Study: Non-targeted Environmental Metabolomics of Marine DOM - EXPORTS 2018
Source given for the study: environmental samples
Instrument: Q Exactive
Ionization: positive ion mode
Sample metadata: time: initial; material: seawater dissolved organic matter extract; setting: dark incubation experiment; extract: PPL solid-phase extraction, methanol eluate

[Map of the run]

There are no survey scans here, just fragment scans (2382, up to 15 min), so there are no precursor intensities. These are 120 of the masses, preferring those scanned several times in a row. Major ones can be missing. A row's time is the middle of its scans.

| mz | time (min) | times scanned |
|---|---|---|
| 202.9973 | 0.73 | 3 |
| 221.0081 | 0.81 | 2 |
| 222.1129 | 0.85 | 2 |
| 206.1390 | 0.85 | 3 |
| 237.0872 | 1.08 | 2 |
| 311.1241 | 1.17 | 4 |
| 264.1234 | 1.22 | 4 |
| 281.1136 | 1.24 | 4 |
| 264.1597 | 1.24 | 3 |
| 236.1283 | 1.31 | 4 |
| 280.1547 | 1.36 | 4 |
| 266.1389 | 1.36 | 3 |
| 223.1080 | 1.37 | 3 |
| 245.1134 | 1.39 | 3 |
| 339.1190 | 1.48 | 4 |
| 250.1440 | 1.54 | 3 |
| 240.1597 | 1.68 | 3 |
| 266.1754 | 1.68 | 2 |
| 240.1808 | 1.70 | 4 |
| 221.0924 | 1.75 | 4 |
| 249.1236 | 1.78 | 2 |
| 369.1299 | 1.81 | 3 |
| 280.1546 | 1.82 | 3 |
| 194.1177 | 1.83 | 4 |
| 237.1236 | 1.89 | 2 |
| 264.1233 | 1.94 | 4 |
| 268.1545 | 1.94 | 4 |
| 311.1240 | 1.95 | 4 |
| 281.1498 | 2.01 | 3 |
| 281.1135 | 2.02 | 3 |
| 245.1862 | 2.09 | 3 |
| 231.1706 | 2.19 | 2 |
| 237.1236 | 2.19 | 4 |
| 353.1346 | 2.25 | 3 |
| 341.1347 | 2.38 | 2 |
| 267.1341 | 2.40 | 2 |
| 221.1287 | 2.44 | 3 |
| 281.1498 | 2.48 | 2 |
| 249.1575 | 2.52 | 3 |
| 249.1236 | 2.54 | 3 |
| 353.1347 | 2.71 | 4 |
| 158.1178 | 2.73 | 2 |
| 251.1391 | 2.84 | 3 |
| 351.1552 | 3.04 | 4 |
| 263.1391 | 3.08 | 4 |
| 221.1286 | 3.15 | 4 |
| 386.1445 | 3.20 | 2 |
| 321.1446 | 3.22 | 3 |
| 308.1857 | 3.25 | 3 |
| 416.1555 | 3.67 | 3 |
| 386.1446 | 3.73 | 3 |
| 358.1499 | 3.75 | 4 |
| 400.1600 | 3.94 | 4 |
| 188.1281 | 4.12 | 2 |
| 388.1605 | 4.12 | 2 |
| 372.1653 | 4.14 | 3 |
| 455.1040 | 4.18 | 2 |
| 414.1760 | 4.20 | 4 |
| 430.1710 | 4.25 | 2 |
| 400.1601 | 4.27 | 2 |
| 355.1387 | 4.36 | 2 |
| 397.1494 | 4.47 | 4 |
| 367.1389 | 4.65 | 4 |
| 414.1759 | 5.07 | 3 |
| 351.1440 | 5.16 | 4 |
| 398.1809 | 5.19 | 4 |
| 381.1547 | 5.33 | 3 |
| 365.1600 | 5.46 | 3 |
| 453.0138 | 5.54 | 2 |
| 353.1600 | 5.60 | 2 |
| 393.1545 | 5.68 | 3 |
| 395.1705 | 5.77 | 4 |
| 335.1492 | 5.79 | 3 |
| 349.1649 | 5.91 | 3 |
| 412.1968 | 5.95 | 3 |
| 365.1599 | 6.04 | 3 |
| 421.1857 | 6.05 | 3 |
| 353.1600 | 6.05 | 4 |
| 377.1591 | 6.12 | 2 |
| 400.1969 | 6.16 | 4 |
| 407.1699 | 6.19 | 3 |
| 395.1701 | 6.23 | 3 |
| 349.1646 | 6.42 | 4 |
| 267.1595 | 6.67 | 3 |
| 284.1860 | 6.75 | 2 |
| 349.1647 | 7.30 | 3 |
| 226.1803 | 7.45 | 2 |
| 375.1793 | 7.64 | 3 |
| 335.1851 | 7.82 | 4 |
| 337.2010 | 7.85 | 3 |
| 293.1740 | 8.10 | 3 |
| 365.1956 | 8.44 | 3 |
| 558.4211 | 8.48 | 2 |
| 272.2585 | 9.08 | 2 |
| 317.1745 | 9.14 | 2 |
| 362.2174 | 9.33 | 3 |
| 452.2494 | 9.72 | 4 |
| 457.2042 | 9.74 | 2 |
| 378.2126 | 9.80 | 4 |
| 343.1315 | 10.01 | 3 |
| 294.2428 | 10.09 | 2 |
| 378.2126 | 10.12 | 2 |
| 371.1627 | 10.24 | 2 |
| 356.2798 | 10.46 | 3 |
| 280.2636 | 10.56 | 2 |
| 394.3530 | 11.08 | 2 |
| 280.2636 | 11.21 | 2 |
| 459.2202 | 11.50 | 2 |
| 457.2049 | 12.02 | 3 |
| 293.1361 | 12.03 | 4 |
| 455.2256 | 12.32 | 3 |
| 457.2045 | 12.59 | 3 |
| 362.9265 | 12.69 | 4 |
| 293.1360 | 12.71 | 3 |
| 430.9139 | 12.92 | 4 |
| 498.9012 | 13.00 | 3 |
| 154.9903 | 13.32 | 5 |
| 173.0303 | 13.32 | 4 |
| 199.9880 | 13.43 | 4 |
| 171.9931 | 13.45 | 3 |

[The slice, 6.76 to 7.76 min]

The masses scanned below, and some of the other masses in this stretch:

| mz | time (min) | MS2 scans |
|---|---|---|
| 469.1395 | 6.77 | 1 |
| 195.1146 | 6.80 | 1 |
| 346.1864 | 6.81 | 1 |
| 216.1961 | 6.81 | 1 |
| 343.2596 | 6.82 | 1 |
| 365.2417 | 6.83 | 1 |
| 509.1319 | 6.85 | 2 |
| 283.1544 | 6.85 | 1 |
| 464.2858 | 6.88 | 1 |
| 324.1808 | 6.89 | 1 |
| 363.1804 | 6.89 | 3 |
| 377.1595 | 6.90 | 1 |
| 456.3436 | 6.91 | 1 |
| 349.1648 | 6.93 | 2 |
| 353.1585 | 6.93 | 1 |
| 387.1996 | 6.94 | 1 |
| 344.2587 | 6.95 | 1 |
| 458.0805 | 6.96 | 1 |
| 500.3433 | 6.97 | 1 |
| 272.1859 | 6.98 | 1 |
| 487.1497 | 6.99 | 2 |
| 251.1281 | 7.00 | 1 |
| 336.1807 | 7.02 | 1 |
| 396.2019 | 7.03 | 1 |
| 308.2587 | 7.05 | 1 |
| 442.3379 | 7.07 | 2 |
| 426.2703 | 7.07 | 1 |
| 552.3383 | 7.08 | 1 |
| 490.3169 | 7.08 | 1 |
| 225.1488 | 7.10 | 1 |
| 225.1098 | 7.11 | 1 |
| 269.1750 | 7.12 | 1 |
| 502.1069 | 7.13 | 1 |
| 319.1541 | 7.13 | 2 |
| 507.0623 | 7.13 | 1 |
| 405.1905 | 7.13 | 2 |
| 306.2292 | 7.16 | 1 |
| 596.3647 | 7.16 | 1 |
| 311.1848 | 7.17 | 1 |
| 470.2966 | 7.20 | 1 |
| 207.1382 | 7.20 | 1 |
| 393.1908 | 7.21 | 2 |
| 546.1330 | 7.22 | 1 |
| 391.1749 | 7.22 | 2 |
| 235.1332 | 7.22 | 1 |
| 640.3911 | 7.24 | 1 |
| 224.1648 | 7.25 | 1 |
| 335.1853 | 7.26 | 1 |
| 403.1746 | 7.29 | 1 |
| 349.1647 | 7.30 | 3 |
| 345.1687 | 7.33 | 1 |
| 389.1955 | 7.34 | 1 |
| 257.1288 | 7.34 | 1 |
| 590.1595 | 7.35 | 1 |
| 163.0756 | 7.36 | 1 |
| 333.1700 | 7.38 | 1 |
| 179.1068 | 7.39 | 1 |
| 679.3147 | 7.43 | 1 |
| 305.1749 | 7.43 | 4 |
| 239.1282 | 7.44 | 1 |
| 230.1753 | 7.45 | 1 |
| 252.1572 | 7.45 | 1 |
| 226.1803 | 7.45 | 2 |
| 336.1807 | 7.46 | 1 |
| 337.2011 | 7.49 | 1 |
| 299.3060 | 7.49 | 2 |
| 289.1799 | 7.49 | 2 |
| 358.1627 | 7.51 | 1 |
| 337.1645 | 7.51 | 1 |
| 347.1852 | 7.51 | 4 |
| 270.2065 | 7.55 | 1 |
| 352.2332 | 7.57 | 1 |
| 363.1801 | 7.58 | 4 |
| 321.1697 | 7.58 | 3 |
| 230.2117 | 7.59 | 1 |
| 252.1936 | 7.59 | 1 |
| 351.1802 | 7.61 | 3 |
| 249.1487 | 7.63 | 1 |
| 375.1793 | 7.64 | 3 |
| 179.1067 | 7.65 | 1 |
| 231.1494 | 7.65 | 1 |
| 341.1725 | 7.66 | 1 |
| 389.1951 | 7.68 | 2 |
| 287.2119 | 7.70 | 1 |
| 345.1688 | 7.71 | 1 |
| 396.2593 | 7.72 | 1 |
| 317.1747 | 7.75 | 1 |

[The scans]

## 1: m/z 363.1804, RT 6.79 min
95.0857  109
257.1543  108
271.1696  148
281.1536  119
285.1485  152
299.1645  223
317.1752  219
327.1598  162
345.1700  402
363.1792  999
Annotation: Ion C20H27O6+, likely [M+H]+ of C20H26O6; structure open.

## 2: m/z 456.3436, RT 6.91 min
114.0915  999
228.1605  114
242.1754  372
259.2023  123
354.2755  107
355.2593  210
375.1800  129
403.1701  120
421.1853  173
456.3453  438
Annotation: Ion C24H46N3O5+, likely [M+H]+ of C24H45N3O5; structure open.

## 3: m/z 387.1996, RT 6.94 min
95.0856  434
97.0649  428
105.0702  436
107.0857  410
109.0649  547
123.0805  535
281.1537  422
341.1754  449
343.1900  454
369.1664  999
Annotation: Tentative composition C17H32NaO8+. Another ion of the same compound would help confirm this.

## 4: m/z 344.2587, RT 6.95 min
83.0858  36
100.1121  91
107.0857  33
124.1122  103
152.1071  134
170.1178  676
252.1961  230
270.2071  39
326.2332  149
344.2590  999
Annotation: Assigned product ions: 252.1961 C15H26NO2+, 170.1178 C9H16NO2+, 152.1071 C9H14NO+. Ion C22H34NO2+, likely [M+H]+ of C22H33NO2; structure open.

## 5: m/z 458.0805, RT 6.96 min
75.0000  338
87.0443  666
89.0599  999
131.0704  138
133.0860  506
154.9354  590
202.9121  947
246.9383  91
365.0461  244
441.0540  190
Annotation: Losses from the precursor: NH3 to 441.0540. Small ions: 133.0860 C6H13O3+, 131.0704 C6H11O3+, 89.0599 C4H9O2+, 87.0443 C4H7O2+.

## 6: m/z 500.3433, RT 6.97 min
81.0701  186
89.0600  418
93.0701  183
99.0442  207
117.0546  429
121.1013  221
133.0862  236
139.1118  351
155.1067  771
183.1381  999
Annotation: Ion C23H50NO10+, likely [M+NH4]+ of C23H46O10; structure open. This scan alone may not settle the call.

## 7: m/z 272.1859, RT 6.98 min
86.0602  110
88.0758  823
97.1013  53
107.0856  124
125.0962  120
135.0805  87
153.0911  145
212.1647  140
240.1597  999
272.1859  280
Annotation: Fragments: 240.1597 C13H22NO3+, 212.1647 C12H22NO2+, 153.0911 C9H13O2+, 125.0962 C8H13O+, 107.0856 C8H11+, 88.0758 C4H10NO+. Ion formula C14H26NO4+; adduct and structure open. Class: Fatty Acyls.

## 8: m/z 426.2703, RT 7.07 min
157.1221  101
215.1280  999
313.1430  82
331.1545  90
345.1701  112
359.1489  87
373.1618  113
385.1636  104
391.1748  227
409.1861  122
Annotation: Tentative composition C19H40NO9+. The call may need more than this one scan.

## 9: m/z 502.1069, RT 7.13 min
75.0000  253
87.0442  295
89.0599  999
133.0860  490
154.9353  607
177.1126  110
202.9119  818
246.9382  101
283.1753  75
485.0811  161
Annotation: Losses from the precursor: NH3 to 485.0811. Small ions: 133.0860 C6H13O3+, 89.0599 C4H9O2+, 87.0442 C4H7O2+.

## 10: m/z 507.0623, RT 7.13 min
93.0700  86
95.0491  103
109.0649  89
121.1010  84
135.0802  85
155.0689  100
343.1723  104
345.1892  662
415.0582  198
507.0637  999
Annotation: Small ions: 135.0802 C9H11O+, 121.1010 C9H13+, 109.0649 C7H9O+, 95.0491 C6H7O+, 93.0700 C7H9+.

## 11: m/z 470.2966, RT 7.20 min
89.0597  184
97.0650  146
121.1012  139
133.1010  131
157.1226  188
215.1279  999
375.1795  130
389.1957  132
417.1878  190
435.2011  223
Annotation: Small ions: 157.1226 C9H17O2+, 133.1010 C10H13+, 121.1012 C9H13+, 97.0650 C6H9O+, 89.0597 C4H9O2+. Ranked ion formulas (unconfirmed): C21H44NO10+, score 0.20.

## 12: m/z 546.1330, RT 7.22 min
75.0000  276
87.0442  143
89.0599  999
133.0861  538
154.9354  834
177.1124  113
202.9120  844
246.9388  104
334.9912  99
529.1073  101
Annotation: Losses from the precursor: NH3 to 529.1073. Small ions: 133.0861 C6H13O3+, 89.0599 C4H9O2+, 87.0442 C4H7O2+.

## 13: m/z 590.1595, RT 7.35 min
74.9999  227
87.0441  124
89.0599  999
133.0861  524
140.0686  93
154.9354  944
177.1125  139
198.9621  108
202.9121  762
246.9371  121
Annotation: Small ions: 133.0861 C6H13O3+, 89.0599 C4H9O2+, 87.0441 C4H7O2+.

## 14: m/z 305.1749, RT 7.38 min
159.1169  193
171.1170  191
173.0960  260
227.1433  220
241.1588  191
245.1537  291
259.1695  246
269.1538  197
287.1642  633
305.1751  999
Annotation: Ion formula C18H25O4+; adduct and structure open.

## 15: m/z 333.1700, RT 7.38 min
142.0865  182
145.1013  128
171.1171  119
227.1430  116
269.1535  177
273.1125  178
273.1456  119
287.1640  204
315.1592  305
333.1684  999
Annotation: Ion formula C19H25O5+; adduct and structure open.

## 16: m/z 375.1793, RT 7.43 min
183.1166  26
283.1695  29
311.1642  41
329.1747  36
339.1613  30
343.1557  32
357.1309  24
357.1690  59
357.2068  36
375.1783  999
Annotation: Assigned ions: 357.1690 C21H25O5+, 329.1747 C20H25O4+, 311.1642 C20H23O3+. Ion formula C21H27O6+; adduct and structure open.

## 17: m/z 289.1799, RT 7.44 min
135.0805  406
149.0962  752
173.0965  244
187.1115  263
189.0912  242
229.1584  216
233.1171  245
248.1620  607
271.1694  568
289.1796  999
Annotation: Ion formula C18H25O3+; adduct and structure open.

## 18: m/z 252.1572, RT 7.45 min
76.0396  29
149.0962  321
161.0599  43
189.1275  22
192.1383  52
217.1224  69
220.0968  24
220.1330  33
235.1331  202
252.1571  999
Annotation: Ion C12H23NNaO3+, likely [M+Na]+ of C12H23NO3; structure open. Another ion of the same compound would help confirm this.

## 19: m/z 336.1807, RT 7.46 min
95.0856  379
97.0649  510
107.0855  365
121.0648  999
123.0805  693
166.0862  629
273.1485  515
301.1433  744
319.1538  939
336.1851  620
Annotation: Losses from the precursor: NH3 to 319.1538, H2O + NH3 to 301.1433. Small ions: 121.0648 C8H9O+, 107.0855 C8H11+, 97.0649 C6H9O+, 95.0856 C7H11+. Ranked ion formulas (unconfirmed): C18H26NO5+, score 0.89. If right, neutral C18H22O5, [M+NH4]+.

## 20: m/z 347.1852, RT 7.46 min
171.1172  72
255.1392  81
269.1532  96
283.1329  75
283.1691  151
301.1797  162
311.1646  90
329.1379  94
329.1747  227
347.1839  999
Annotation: Ion formula C20H27O5+; adduct and structure open.

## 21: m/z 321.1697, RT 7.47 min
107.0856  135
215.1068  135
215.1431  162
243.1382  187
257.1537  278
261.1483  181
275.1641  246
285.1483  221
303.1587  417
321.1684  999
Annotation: Ion C18H25O5+, likely [M+H]+ of C18H24O5; structure open.

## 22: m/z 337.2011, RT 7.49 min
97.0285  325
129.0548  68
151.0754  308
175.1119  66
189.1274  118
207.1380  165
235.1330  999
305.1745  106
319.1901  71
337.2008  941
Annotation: Fragment formulas: 235.1330 C14H19O3+, 207.1380 C13H19O2+, 151.0754 C9H11O2+, 97.0285 C5H5O2+. Ion formula C19H29O5+; adduct and structure open.

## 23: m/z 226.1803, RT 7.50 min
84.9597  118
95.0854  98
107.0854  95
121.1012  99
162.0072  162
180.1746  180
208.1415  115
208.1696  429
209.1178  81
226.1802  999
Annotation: Ion formula C13H24NO2+; adduct and structure open.

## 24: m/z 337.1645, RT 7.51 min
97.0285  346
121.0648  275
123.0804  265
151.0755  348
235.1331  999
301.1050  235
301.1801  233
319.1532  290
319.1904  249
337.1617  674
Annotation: Ion formula C18H25O6+; adduct and structure open.

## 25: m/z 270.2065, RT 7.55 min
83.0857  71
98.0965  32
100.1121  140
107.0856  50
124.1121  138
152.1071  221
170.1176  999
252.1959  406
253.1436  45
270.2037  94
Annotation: Ion C15H28NO3+, likely [M+H]+ of C15H27NO3; structure open.

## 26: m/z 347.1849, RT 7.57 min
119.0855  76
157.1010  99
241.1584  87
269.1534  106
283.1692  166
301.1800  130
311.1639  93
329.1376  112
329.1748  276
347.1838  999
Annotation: Ion formula C20H27O5+; adduct and structure open.

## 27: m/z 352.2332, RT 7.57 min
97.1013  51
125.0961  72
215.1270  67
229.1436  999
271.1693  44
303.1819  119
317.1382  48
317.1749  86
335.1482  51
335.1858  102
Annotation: Assigned product ions: 125.0961 C8H13O+, 97.1013 C7H13+. Ion formula C16H34NO7+; adduct and structure open. Much of the strong signal is not assigned to this ion.

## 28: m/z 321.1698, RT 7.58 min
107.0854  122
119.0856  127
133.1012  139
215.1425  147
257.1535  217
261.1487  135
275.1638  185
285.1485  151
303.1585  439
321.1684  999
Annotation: Fragments: 303.1585 C18H23O4+, 257.1535 C17H21O2+. Ion C18H25O5+, likely [M+H]+ of C18H24O5; structure open.

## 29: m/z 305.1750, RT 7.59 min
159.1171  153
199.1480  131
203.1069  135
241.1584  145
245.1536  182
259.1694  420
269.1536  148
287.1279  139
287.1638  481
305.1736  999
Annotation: Assigned product ions: 287.1638 C18H23O3+, 259.1694 C17H23O2+, 245.1536 C16H21O2+, 159.1171 C12H15+. Ion formula C18H25O4+; adduct and structure open.

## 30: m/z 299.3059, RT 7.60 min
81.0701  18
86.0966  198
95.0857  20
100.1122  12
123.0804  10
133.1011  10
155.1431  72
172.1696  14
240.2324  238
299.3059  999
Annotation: Losses from the precursor: C3H9N to 240.2324. Fragments: 240.2324 C15H30NO+, 172.1696 C10H22NO+, 155.1431 C10H19O+, 95.0857 C7H11+, 86.0966 C5H12N+, 81.0701 C6H9+. Likely N-(4-aminobutyl)tetradecanamide, CCCCCCCCCCCCCC(=O)NCCCCN or a close isomer (C18H38N2O, [M+H]+).

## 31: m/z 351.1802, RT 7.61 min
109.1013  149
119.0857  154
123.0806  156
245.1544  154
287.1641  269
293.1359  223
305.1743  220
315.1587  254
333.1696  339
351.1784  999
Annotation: Ion C19H27O6+, likely [M+H]+ of C19H26O6; structure open.

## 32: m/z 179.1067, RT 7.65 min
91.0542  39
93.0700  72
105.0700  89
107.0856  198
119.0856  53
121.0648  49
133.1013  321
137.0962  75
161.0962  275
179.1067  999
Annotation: Ion C11H15O2+, likely [M+H]+ of C11H14O2; structure open.
Possible structures (probability): Loliolide, CC1(C)CC(O)CC2(C)OC(=O)C=C12 as [M+H-H2O]+: 19%; 4a,7-dimethyl-6,8a-dihydro-5H-chromen-2-one, CC1=CC2OC(=O)C=CC2(C)CC1 as [M+H]+: 4%; something else: 77%

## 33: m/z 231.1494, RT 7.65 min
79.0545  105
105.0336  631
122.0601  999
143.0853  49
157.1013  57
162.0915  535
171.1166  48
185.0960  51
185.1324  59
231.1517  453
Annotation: Ion C14H19N2O+, likely [M+H]+ of C14H18N2O; structure open. Class: Benzene and substituted derivatives.

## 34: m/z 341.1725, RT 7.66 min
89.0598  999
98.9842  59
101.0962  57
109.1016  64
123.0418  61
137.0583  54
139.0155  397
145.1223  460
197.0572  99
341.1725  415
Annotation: Tentative composition C14H30O7P+.

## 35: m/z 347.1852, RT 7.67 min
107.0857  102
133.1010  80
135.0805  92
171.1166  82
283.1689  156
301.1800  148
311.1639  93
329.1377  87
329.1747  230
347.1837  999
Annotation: Assigned product ions: 329.1747 C20H25O4+, 283.1689 C19H23O2+. Ion formula C20H27O5+; adduct and structure open.

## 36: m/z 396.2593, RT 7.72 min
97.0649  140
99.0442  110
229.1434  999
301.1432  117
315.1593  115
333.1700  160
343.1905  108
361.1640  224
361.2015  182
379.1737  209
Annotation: Fragments: 99.0442 C5H7O2+, 97.0649 C6H9O+. Ion formula C18H38NO8+; adduct and structure open. Much of the strong signal is not assigned to this ion.

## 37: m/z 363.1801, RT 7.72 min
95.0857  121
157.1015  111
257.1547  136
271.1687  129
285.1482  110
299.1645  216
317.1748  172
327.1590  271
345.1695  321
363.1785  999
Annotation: Ion formula C20H27O6+; adduct and structure open.

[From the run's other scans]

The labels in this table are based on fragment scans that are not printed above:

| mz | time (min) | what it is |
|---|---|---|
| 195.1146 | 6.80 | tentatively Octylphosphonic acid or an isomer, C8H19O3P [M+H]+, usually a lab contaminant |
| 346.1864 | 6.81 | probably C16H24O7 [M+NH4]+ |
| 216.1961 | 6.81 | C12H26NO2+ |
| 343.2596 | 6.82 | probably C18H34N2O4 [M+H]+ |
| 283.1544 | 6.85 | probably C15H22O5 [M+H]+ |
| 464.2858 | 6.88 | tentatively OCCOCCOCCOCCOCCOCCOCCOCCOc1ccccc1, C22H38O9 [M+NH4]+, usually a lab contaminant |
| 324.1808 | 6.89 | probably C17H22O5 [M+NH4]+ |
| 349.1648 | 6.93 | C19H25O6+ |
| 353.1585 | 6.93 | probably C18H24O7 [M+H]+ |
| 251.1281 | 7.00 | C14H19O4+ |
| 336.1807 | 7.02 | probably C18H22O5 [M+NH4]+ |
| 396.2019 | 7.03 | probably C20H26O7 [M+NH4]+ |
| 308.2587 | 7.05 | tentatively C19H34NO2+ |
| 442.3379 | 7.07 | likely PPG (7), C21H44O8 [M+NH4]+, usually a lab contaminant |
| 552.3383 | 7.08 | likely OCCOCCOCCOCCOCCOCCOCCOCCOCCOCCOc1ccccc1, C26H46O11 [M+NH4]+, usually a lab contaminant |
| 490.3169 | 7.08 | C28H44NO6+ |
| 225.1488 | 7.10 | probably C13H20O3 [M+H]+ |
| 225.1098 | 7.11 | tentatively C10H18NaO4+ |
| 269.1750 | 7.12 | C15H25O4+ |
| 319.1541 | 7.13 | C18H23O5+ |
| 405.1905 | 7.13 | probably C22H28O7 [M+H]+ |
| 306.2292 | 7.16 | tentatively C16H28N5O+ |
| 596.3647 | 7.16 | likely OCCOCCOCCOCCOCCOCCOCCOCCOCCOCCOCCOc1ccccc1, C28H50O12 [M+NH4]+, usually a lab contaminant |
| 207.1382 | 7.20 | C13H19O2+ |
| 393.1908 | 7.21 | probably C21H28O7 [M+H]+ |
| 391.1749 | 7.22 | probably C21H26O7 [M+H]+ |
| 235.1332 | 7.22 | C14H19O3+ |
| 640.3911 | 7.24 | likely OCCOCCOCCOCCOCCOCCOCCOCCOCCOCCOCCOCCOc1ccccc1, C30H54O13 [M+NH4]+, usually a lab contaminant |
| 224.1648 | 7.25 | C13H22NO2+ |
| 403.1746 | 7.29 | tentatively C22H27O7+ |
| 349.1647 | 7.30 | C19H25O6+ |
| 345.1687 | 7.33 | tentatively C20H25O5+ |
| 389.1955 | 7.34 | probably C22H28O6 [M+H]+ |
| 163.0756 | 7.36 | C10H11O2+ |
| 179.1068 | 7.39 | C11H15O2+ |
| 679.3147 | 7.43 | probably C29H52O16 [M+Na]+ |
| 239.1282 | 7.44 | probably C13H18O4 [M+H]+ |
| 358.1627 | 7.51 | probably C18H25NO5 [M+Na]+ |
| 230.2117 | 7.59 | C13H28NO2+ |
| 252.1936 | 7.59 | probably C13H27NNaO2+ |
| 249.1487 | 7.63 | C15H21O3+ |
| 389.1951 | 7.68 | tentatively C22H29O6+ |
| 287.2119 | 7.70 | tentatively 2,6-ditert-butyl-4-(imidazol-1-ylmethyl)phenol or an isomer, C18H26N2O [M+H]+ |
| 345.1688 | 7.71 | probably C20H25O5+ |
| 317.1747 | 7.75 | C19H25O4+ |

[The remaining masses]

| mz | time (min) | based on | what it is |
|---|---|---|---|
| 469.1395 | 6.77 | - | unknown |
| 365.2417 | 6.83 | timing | probably [M+Na]+ of the molecule that gives 343.2596 (C18H34N2O4) |
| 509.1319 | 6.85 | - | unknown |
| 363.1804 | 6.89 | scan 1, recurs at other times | probably C20H26O6 [M+H]+ (perhaps background, or a peak's tail) |
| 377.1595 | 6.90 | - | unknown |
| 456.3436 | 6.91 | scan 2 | probably C24H45N3O5 [M+H]+ |
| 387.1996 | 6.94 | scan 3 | tentatively C17H32NaO8+ |
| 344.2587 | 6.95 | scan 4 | probably C22H33NO2 [M+H]+ |
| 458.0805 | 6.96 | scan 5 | unknown |
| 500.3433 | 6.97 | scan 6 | probably C23H46O10 [M+NH4]+ |
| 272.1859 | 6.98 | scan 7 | C14H26NO4+ |
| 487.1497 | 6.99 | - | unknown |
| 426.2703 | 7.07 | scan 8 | tentatively C19H40NO9+ |
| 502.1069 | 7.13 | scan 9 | unknown |
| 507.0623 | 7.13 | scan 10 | unknown |
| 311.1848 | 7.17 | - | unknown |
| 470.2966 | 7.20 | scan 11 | unknown |
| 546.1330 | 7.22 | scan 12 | unknown |
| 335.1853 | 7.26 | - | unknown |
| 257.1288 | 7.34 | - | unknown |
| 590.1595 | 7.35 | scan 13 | unknown |
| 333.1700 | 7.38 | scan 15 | C19H25O5+ |
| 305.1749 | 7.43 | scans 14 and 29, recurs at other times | C18H25O4+ (perhaps background, or a peak's tail) |
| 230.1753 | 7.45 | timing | probably [M+H]+ of the molecule that gives 252.1572 (C12H23NO3) |
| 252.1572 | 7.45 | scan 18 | probably C12H23NO3 [M+Na]+ |
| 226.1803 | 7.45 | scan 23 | C13H24NO2+ |
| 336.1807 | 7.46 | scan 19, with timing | probably [M+H]+ of the molecule that gives 358.1627 (C18H25NO5) |
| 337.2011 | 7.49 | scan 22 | C19H29O5+ |
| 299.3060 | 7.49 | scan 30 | likely N-(4-aminobutyl)tetradecanamide or an isomer, C18H38N2O [M+H]+ |
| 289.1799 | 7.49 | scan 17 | C18H25O3+ |
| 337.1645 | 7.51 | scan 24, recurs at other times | C18H25O6+ (perhaps background, or a peak's tail) |
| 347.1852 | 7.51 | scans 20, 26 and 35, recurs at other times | C20H27O5+ (perhaps background, or a peak's tail) |
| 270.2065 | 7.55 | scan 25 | probably C15H27NO3 [M+H]+ |
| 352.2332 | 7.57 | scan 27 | probably C16H34NO7+ (the spectrum may be mixed) |
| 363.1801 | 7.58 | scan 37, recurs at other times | C20H27O6+ (perhaps background, or a peak's tail) |
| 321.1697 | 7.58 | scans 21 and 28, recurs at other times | probably C18H24O5 [M+H]+ (perhaps background, or a peak's tail) |
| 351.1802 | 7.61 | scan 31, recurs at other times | probably C19H26O6 [M+H]+ (perhaps background, or a peak's tail) |
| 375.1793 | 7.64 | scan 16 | C21H27O6+ |
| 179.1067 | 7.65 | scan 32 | probably C11H14O2 [M+H]+ |
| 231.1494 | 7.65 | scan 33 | probably C14H18N2O [M+H]+ |
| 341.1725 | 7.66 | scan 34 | tentatively C14H30O7P+ |
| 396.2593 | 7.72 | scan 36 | probably C18H38NO8+ (the spectrum may be mixed) |

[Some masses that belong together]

- At 6.82 min, 2 masses probably come from one molecule, C18H34N2O4: 343.2596 [M+H]+ and 365.2417 [M+Na]+.
- At 7.45 min, 2 masses probably come from one molecule, C12H23NO3: 252.1572 [M+Na]+ and 230.1753 [M+H]+.
- At 7.51 min, 2 masses probably come from one molecule, C18H25NO5: 358.1627 [M+Na]+ and 336.1807 [M+H]+.